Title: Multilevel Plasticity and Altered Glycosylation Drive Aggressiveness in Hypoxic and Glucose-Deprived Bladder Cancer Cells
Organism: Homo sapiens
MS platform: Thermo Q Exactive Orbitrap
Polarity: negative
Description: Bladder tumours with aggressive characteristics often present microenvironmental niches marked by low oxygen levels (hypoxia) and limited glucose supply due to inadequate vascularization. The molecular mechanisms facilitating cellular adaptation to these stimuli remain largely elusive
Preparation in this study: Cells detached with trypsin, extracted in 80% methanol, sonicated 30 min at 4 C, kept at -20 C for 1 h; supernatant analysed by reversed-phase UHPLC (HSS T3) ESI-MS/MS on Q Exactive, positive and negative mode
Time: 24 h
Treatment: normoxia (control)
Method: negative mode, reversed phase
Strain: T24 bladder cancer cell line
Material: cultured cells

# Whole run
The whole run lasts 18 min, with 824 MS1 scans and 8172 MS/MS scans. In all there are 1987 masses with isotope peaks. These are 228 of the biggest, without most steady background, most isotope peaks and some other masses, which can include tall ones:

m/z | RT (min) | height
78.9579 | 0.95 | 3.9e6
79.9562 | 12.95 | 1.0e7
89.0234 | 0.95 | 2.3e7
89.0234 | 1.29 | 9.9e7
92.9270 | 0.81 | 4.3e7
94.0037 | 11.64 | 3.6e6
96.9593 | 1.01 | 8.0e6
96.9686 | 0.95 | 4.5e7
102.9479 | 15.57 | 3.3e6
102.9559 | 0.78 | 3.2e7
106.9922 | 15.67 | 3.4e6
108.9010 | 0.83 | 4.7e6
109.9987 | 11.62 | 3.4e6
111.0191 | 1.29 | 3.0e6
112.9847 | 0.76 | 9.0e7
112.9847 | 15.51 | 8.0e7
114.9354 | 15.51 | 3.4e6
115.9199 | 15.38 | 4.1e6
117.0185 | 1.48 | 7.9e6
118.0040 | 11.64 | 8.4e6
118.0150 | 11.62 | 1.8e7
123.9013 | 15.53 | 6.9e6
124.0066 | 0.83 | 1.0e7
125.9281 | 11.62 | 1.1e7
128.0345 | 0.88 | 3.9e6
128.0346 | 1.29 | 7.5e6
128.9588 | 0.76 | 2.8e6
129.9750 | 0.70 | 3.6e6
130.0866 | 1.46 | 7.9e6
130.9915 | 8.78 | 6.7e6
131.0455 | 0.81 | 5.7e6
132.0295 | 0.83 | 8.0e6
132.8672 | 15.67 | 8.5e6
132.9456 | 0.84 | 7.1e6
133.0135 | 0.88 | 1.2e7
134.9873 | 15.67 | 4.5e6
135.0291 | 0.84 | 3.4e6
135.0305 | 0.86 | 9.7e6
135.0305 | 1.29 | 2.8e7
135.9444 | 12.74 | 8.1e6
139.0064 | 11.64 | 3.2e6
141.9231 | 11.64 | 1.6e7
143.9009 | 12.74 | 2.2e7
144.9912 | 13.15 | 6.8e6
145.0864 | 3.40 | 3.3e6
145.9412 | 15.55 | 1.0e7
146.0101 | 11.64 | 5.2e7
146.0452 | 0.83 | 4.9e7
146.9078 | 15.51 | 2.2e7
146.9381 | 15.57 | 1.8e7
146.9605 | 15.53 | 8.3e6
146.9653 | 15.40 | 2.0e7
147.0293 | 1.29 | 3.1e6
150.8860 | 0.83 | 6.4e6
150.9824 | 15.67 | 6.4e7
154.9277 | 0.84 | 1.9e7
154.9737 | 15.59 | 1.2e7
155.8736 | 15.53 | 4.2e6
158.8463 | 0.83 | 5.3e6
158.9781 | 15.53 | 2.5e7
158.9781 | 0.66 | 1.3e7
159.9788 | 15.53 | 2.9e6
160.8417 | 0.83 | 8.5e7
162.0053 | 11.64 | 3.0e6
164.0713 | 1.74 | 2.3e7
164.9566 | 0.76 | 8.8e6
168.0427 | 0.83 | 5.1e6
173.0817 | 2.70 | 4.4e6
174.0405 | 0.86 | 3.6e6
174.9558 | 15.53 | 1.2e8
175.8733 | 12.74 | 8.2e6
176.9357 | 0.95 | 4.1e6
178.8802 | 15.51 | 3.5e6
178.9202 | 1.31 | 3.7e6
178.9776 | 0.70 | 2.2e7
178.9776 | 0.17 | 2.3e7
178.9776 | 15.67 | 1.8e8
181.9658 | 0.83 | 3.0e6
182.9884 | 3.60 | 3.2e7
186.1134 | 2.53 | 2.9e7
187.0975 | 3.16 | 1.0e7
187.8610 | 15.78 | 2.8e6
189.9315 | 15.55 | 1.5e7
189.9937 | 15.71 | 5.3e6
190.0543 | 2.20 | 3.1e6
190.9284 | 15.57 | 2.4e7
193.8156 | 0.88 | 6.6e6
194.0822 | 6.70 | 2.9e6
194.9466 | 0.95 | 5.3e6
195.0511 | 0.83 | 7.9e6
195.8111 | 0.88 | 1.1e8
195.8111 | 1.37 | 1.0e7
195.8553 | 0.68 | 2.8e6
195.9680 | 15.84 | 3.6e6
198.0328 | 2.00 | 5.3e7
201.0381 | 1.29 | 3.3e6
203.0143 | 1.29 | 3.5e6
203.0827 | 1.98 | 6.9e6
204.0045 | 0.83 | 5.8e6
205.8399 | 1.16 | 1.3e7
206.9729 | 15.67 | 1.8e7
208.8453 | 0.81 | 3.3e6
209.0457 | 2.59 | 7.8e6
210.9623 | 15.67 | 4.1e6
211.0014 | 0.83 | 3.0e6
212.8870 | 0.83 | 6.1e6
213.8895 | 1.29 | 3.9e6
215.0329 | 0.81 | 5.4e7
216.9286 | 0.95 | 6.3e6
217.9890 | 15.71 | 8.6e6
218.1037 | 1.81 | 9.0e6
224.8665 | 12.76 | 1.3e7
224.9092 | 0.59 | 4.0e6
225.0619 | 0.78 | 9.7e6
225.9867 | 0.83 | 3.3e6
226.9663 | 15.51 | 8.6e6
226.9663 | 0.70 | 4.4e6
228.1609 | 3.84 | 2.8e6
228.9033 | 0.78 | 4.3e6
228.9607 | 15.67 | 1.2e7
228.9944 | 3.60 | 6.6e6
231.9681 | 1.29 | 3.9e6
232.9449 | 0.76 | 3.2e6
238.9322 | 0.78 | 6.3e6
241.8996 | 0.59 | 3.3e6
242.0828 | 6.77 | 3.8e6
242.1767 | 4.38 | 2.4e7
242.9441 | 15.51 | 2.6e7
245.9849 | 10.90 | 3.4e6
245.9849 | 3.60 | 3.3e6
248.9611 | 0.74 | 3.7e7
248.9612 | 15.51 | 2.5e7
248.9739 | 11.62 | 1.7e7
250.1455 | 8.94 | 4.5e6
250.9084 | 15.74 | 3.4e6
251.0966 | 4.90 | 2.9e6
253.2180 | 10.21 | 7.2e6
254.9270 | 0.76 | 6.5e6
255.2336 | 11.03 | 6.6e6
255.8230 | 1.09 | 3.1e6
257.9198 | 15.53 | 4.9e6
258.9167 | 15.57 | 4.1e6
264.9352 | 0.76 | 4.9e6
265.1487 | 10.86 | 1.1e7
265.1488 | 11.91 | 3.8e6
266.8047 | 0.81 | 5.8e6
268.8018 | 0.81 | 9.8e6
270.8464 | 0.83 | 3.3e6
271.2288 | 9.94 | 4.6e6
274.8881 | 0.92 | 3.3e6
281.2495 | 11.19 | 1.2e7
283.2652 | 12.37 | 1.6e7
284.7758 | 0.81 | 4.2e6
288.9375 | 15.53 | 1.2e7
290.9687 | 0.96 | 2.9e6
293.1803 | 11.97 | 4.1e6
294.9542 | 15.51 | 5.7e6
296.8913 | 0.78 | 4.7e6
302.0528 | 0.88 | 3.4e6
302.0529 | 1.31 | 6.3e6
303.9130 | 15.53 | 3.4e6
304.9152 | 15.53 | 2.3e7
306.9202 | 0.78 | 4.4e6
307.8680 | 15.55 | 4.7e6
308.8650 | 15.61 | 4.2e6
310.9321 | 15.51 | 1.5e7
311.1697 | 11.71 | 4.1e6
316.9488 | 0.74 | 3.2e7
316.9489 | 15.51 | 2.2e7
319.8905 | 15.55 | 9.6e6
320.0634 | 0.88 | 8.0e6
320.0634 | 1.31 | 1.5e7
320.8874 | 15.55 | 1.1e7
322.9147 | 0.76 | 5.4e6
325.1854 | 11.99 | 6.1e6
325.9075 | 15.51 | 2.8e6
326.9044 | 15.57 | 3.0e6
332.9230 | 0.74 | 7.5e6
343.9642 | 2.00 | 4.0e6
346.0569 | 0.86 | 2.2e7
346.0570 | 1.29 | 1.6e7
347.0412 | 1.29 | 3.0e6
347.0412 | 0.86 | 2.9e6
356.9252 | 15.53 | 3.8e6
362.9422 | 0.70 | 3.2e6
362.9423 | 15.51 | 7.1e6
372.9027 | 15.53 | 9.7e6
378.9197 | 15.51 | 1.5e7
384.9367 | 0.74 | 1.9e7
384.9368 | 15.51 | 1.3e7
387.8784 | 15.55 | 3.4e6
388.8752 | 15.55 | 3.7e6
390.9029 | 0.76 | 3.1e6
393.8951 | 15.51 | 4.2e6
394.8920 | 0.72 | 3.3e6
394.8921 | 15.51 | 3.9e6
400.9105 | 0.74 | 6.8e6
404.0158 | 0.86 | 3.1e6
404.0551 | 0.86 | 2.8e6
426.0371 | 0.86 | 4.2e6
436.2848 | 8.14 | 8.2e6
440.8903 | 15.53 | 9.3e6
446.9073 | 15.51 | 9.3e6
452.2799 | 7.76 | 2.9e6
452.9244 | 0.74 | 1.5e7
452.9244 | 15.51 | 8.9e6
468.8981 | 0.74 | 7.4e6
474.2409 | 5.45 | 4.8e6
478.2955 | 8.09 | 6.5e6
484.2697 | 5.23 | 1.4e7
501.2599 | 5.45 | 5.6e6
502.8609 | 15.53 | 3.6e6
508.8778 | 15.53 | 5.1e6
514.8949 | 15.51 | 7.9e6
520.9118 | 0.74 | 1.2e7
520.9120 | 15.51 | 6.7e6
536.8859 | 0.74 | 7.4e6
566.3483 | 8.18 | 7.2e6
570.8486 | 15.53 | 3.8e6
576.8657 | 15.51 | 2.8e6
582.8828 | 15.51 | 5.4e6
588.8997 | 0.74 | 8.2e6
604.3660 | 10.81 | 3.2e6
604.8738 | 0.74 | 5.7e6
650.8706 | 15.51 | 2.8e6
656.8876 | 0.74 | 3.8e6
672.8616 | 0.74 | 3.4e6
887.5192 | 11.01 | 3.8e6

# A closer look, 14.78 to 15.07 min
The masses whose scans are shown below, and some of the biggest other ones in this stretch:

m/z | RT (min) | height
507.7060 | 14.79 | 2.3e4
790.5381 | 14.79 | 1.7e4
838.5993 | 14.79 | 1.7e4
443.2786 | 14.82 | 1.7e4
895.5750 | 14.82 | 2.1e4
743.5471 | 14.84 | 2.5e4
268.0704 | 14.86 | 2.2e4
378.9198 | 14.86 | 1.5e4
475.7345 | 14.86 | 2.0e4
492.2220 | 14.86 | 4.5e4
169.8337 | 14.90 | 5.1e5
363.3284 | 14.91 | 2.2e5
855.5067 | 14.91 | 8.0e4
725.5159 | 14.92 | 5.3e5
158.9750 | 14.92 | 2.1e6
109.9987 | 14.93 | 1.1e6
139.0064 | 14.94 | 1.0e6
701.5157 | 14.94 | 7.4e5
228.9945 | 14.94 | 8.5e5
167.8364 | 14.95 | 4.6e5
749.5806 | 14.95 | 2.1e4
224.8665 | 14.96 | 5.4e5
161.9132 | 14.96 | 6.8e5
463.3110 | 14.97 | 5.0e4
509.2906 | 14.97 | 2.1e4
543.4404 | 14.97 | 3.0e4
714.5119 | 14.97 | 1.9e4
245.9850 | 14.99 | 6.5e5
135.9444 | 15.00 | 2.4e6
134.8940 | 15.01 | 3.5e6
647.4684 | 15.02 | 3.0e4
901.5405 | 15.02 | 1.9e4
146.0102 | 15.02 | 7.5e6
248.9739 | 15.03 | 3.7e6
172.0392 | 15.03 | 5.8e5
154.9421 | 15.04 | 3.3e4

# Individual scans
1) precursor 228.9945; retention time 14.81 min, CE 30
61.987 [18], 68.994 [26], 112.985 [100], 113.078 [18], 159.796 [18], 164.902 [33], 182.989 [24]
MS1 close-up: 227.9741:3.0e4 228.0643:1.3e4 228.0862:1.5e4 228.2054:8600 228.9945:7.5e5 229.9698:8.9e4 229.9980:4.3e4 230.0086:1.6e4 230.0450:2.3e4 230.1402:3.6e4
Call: Composition C4H3F6O4-; not identified further.

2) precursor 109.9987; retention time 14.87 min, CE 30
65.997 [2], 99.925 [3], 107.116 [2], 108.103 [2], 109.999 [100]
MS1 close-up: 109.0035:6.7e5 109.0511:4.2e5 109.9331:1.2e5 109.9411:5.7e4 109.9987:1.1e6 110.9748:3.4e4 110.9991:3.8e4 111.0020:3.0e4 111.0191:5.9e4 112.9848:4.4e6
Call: Likely inorganic or metal-containing ion. A better scan would help confirm this.

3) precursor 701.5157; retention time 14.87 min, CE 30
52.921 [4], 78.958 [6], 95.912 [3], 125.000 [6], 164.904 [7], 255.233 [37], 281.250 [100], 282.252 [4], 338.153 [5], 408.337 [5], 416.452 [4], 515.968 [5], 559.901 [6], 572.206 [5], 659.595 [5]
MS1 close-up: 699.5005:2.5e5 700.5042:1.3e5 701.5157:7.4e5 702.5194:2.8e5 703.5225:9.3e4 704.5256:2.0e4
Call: Composition C39H74O8P-; not identified further. A better scan would help confirm this.

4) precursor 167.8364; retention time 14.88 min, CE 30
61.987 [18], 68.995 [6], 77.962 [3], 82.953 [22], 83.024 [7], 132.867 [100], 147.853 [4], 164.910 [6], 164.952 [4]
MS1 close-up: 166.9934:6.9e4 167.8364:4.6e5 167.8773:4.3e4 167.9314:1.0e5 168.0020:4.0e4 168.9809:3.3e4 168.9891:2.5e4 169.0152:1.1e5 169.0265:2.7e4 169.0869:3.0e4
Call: Likely inorganic or metal-containing ion.

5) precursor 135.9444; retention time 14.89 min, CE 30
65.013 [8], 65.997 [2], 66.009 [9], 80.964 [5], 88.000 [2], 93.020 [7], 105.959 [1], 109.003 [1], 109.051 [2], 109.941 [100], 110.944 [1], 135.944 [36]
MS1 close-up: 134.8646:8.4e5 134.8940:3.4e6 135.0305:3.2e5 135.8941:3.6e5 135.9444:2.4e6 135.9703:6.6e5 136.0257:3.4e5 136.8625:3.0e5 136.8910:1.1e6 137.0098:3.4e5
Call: Likely inorganic or metal-containing ion.

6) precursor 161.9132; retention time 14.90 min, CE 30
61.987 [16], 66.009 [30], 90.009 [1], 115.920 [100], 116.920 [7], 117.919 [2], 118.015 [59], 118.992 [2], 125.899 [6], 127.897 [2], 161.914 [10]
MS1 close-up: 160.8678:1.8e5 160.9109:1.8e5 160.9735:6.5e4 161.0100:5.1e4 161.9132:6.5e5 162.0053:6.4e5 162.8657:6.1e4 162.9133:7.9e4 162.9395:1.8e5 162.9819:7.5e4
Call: Likely inorganic or metal-containing ion. The spectrum may be mixed.

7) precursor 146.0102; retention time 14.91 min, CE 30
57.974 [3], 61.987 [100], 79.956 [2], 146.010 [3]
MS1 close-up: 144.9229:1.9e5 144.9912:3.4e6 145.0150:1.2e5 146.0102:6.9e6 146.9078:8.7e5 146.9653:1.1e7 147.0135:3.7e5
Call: Likely inorganic or metal-containing ion. A better scan would help confirm this.

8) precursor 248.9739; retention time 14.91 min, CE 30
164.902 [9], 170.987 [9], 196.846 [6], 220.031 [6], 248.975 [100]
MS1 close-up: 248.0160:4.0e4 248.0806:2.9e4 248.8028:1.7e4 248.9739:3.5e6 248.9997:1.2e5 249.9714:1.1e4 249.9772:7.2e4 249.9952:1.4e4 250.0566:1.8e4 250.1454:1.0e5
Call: Likely inorganic or metal-containing ion.

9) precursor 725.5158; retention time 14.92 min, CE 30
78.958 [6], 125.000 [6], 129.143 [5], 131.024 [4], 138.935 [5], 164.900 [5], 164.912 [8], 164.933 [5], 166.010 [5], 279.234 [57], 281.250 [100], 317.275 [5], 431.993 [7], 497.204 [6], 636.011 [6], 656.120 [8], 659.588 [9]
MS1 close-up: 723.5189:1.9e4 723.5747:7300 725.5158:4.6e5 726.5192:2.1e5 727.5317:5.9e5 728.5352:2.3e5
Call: C41H74O8P-; most likely C41H75O8P as [M-H]-. No structure assigned.

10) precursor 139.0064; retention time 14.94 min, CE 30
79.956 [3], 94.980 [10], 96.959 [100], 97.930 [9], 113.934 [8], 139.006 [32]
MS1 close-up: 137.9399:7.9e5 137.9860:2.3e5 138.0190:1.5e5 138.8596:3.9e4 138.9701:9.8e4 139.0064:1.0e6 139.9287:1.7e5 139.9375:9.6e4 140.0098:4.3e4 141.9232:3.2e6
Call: C3H7O4S-; most likely C3H8O4S as [M-H]-. No structure assigned.
Candidates for C3H8O4S [M-H]-, with the chance of each: 0.24 propan-2-yl hydrogen sulfate, CC(C)OS(=O)(=O)O; 0.21 propyl hydrogen sulfate, CCCOS(=O)(=O)O; 0.05 2-hydroxypropane-1-sulfonic acid, CC(O)CS(=O)(=O)O; 0.50 not listed
Fragment ions: 94.980 CH3O3S- (C2H4O lost); 96.959 HO4S- (C3H6 lost); 139.006 C3H7O4S- precursor

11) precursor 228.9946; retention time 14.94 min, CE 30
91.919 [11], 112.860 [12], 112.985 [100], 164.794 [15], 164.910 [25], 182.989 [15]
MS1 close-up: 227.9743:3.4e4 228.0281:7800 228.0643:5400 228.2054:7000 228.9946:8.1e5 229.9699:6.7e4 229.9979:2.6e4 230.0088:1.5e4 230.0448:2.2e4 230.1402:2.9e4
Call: Tentative composition C4H3F6O4-.
Fragment ions: 112.985 C2F3O2-; 182.989 C3HF6O2- (CH2O2 lost)

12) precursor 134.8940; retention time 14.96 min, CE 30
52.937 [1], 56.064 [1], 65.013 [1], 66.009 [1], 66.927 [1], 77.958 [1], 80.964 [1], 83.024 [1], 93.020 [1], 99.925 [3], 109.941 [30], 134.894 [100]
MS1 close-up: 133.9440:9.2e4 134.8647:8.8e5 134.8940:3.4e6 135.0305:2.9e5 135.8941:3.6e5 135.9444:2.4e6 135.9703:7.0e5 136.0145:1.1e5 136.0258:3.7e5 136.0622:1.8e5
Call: Likely inorganic or metal-containing ion.

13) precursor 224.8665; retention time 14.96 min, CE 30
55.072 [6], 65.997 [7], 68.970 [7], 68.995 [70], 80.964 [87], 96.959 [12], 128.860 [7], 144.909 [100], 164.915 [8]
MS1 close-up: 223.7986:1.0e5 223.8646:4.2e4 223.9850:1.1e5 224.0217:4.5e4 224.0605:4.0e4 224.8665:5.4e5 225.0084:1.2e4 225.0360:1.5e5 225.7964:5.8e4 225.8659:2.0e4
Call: Likely inorganic or metal-containing ion.

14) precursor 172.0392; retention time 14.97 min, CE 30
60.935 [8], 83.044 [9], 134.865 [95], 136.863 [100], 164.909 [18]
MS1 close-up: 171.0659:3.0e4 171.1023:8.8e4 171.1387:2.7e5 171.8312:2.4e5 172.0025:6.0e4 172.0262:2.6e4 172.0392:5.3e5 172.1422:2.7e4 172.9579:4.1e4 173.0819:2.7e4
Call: Likely inorganic or metal-containing ion. A better scan would help confirm this.

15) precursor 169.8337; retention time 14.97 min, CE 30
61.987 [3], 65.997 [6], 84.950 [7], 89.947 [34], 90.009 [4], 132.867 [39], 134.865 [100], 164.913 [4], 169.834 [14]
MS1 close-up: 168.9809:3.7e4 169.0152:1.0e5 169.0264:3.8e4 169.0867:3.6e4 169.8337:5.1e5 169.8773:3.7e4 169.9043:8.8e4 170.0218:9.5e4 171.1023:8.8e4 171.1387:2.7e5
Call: Likely inorganic or metal-containing ion.

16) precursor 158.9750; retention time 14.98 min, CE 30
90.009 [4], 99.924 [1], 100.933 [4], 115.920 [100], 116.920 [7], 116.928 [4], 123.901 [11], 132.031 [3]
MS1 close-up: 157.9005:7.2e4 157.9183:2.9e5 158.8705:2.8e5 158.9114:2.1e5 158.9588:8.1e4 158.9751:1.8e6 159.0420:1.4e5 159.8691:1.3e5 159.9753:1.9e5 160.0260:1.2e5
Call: Likely inorganic or metal-containing ion.

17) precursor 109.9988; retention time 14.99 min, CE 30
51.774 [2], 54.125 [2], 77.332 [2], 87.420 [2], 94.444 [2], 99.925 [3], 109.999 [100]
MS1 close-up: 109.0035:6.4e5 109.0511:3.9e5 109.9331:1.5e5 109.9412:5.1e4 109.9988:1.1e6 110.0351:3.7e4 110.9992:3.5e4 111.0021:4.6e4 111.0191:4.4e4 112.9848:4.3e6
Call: Likely inorganic or metal-containing ion. A better scan would help confirm this.

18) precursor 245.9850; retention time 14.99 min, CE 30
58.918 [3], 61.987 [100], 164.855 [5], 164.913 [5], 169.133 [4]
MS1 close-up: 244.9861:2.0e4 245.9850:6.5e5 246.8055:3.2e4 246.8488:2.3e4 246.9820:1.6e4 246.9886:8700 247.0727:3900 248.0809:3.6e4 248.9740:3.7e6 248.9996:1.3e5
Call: Likely inorganic or metal-containing ion. A better scan would help confirm this.

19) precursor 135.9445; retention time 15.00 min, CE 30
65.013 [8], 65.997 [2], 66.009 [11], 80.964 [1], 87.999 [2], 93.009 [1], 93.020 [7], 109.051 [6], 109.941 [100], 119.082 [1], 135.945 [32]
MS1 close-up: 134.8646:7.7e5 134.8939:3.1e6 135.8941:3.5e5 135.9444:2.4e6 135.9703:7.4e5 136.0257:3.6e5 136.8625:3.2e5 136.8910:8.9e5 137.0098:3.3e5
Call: Likely inorganic or metal-containing ion. A better scan would help confirm this.

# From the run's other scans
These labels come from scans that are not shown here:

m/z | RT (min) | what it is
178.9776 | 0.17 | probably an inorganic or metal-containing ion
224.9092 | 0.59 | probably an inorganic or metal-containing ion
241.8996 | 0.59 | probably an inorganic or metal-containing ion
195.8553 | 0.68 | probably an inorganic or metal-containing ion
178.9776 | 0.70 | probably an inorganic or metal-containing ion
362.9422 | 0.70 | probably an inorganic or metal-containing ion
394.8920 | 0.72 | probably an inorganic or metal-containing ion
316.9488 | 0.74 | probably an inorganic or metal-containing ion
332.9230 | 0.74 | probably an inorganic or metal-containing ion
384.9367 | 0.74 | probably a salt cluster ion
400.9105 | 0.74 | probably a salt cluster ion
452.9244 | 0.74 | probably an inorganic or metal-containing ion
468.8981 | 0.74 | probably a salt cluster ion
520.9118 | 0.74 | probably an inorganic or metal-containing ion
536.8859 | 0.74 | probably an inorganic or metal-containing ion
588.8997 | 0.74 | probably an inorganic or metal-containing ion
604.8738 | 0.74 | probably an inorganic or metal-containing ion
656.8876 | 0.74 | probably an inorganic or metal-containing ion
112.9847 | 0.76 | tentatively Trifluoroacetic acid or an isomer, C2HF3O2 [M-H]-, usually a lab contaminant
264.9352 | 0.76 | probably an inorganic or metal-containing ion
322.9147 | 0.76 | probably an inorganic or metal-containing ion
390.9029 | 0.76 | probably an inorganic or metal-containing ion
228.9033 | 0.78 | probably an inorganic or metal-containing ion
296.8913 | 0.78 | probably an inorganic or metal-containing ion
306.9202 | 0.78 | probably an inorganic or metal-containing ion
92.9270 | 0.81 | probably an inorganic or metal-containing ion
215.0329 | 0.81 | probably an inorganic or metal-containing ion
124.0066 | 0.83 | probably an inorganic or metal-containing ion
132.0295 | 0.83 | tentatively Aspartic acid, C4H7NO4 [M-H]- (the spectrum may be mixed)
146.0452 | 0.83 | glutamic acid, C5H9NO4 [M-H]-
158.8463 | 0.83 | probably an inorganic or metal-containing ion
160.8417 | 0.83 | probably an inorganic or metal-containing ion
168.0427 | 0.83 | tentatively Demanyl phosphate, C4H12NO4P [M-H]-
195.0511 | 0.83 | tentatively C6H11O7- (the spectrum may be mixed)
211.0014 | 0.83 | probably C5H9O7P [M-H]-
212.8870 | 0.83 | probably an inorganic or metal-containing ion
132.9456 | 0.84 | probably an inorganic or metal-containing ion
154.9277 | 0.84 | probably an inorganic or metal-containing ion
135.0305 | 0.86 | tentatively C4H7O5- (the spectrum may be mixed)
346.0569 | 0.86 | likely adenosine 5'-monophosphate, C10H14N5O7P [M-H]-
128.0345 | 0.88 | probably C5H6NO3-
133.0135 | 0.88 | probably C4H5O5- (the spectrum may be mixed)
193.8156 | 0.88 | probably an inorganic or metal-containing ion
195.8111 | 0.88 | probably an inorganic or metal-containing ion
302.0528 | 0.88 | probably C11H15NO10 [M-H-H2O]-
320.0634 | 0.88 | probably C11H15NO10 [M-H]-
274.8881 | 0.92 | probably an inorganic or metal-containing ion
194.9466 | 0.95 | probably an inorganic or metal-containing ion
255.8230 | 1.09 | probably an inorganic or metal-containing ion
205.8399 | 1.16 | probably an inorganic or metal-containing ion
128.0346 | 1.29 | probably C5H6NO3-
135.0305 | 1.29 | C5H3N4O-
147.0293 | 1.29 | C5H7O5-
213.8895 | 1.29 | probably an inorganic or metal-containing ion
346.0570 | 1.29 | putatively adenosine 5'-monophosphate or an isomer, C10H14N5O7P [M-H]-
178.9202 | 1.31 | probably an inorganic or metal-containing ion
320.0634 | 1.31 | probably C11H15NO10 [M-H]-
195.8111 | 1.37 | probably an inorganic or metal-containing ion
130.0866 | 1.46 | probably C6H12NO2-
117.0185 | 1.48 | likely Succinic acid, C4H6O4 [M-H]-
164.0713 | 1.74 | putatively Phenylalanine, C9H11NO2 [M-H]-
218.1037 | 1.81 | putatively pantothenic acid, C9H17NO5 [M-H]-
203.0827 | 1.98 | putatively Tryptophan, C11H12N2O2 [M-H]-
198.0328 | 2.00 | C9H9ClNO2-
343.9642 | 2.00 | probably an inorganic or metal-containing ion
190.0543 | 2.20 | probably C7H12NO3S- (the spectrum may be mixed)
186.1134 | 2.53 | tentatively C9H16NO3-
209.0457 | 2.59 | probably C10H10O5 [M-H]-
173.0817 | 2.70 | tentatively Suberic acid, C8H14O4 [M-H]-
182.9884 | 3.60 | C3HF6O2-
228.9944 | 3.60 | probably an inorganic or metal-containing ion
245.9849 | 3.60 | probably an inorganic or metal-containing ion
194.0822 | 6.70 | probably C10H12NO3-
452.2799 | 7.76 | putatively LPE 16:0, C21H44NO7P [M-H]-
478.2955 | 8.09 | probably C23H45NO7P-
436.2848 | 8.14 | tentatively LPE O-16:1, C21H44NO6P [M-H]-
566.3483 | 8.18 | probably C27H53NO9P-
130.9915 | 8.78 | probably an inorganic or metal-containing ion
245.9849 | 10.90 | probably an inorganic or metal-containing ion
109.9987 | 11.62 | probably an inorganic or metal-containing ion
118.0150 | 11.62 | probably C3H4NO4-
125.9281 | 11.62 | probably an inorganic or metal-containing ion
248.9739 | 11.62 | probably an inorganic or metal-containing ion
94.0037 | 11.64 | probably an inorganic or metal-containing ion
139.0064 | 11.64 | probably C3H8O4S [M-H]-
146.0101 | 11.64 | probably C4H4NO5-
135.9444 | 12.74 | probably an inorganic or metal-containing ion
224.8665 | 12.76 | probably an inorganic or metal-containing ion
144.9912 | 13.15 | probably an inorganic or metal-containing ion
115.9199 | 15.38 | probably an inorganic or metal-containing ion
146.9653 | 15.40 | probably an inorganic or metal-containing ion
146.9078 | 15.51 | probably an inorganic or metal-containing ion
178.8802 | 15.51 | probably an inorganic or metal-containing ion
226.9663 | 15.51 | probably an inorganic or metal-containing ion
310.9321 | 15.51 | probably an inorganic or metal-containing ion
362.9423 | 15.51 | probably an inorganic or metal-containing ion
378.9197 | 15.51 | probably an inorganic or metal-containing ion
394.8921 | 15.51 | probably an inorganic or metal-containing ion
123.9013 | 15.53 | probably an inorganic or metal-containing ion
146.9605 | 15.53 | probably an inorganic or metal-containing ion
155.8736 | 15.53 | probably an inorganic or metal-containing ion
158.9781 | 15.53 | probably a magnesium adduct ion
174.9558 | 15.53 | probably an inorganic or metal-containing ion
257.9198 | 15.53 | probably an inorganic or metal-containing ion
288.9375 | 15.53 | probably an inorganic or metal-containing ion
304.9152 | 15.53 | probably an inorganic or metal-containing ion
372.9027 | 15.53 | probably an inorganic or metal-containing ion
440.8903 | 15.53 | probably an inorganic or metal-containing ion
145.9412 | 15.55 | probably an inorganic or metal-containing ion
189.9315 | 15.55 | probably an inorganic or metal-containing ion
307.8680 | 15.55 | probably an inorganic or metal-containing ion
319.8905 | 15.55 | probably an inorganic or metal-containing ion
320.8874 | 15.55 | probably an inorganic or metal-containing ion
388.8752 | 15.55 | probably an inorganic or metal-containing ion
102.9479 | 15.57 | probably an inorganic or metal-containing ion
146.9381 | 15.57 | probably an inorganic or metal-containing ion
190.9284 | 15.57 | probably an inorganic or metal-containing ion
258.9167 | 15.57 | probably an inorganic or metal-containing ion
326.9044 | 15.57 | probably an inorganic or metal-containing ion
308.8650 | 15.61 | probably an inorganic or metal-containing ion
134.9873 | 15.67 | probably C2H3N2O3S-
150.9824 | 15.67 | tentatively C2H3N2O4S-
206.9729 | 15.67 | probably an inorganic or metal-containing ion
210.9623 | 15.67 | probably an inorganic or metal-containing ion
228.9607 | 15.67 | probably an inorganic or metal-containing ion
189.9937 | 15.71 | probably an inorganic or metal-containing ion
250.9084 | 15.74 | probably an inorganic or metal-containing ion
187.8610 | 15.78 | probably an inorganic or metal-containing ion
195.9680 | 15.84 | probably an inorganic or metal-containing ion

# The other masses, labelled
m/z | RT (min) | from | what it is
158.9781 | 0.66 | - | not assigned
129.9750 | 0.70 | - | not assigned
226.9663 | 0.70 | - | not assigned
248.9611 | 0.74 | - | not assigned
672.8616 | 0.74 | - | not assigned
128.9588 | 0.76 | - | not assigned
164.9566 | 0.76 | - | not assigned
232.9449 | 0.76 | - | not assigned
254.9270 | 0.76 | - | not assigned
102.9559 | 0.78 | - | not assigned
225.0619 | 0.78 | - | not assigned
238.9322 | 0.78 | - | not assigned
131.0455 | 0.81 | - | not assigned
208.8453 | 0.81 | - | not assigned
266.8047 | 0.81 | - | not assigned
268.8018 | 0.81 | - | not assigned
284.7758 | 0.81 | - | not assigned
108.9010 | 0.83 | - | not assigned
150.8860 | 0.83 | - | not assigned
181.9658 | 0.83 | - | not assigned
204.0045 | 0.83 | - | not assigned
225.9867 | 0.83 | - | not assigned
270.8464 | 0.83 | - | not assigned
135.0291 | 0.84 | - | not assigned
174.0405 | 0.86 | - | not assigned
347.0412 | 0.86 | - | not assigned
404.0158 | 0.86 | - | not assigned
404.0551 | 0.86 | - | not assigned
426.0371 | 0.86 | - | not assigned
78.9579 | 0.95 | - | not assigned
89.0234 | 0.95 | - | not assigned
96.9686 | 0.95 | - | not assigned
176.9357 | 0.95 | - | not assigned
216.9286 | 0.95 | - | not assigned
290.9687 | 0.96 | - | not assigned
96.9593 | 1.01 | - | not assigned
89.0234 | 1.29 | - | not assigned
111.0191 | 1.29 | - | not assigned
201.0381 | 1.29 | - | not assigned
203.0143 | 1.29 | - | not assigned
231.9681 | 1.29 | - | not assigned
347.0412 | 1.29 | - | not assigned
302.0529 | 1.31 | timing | probably [M-H-H2O]- of the molecule that gives 320.0634 (C11H15NO10)
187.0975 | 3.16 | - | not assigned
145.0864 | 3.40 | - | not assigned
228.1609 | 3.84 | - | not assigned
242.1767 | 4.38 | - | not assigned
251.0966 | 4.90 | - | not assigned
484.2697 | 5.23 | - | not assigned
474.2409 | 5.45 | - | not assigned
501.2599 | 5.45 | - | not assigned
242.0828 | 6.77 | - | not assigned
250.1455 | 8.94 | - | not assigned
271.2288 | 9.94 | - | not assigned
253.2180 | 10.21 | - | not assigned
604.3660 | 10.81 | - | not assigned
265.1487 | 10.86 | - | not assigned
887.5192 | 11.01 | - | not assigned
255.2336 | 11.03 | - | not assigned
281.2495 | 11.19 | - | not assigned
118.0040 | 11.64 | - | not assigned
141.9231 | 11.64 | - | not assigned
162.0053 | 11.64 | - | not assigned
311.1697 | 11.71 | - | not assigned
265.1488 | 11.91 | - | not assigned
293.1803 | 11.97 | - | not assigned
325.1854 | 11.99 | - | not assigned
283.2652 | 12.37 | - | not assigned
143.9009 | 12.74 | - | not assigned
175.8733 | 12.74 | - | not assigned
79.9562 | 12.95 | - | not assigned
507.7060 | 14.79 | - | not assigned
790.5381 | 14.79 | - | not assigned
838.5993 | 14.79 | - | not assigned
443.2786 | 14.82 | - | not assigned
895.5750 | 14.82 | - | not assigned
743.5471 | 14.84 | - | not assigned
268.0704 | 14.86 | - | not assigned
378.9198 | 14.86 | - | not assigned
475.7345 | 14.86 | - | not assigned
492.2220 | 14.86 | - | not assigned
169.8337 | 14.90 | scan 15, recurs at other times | probably an inorganic or metal-containing ion (perhaps background, or a peak's tail)
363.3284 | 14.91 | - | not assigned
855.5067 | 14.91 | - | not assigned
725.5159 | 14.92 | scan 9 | probably C41H75O8P [M-H]-
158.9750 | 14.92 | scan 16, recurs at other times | probably an inorganic or metal-containing ion (perhaps background, or a peak's tail)
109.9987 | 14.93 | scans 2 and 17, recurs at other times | probably an inorganic or metal-containing ion (perhaps background, or a peak's tail)
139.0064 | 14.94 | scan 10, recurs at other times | probably C3H8O4S [M-H]- (perhaps background, or a peak's tail)
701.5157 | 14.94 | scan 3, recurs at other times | probably C39H74O8P- (perhaps background, or a peak's tail)
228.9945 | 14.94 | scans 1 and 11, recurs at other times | probably C4H3F6O4- (perhaps background, or a peak's tail)
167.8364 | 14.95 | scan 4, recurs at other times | probably an inorganic or metal-containing ion (perhaps background, or a peak's tail)
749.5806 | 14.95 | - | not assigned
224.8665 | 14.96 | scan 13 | probably an inorganic or metal-containing ion
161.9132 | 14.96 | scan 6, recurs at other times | probably an inorganic or metal-containing ion (perhaps background, or a peak's tail)
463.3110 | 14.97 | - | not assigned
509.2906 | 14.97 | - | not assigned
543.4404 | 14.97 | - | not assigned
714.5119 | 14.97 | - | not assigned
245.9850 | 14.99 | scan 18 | probably an inorganic or metal-containing ion
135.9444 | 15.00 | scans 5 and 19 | probably an inorganic or metal-containing ion
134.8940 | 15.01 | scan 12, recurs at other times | probably an inorganic or metal-containing ion (perhaps background, or a peak's tail)
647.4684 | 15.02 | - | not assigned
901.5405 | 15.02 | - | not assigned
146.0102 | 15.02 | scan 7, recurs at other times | probably an inorganic or metal-containing ion (perhaps background, or a peak's tail)
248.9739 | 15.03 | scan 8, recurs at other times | probably an inorganic or metal-containing ion (perhaps background, or a peak's tail)
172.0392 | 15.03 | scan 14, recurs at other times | probably an inorganic or metal-containing ion (perhaps background, or a peak's tail)
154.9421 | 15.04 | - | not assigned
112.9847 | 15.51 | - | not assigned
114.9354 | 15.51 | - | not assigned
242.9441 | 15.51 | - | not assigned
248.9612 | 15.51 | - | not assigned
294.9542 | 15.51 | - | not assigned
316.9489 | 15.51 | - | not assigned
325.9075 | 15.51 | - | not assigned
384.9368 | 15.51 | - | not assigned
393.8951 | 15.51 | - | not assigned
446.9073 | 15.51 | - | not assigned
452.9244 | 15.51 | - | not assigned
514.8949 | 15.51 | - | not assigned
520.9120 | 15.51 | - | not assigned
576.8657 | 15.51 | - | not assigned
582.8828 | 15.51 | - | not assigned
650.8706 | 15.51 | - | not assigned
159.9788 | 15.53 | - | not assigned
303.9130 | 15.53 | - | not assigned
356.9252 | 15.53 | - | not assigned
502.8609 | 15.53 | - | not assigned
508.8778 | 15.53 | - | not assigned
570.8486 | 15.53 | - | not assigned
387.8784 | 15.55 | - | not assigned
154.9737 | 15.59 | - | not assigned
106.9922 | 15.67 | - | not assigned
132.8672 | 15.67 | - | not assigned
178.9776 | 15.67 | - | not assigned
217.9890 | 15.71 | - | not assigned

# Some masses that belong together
- At 1.31 min, 2 masses probably come from one molecule, C11H15NO10: 320.0634 [M-H]- and 302.0529 [M-H-H2O]-.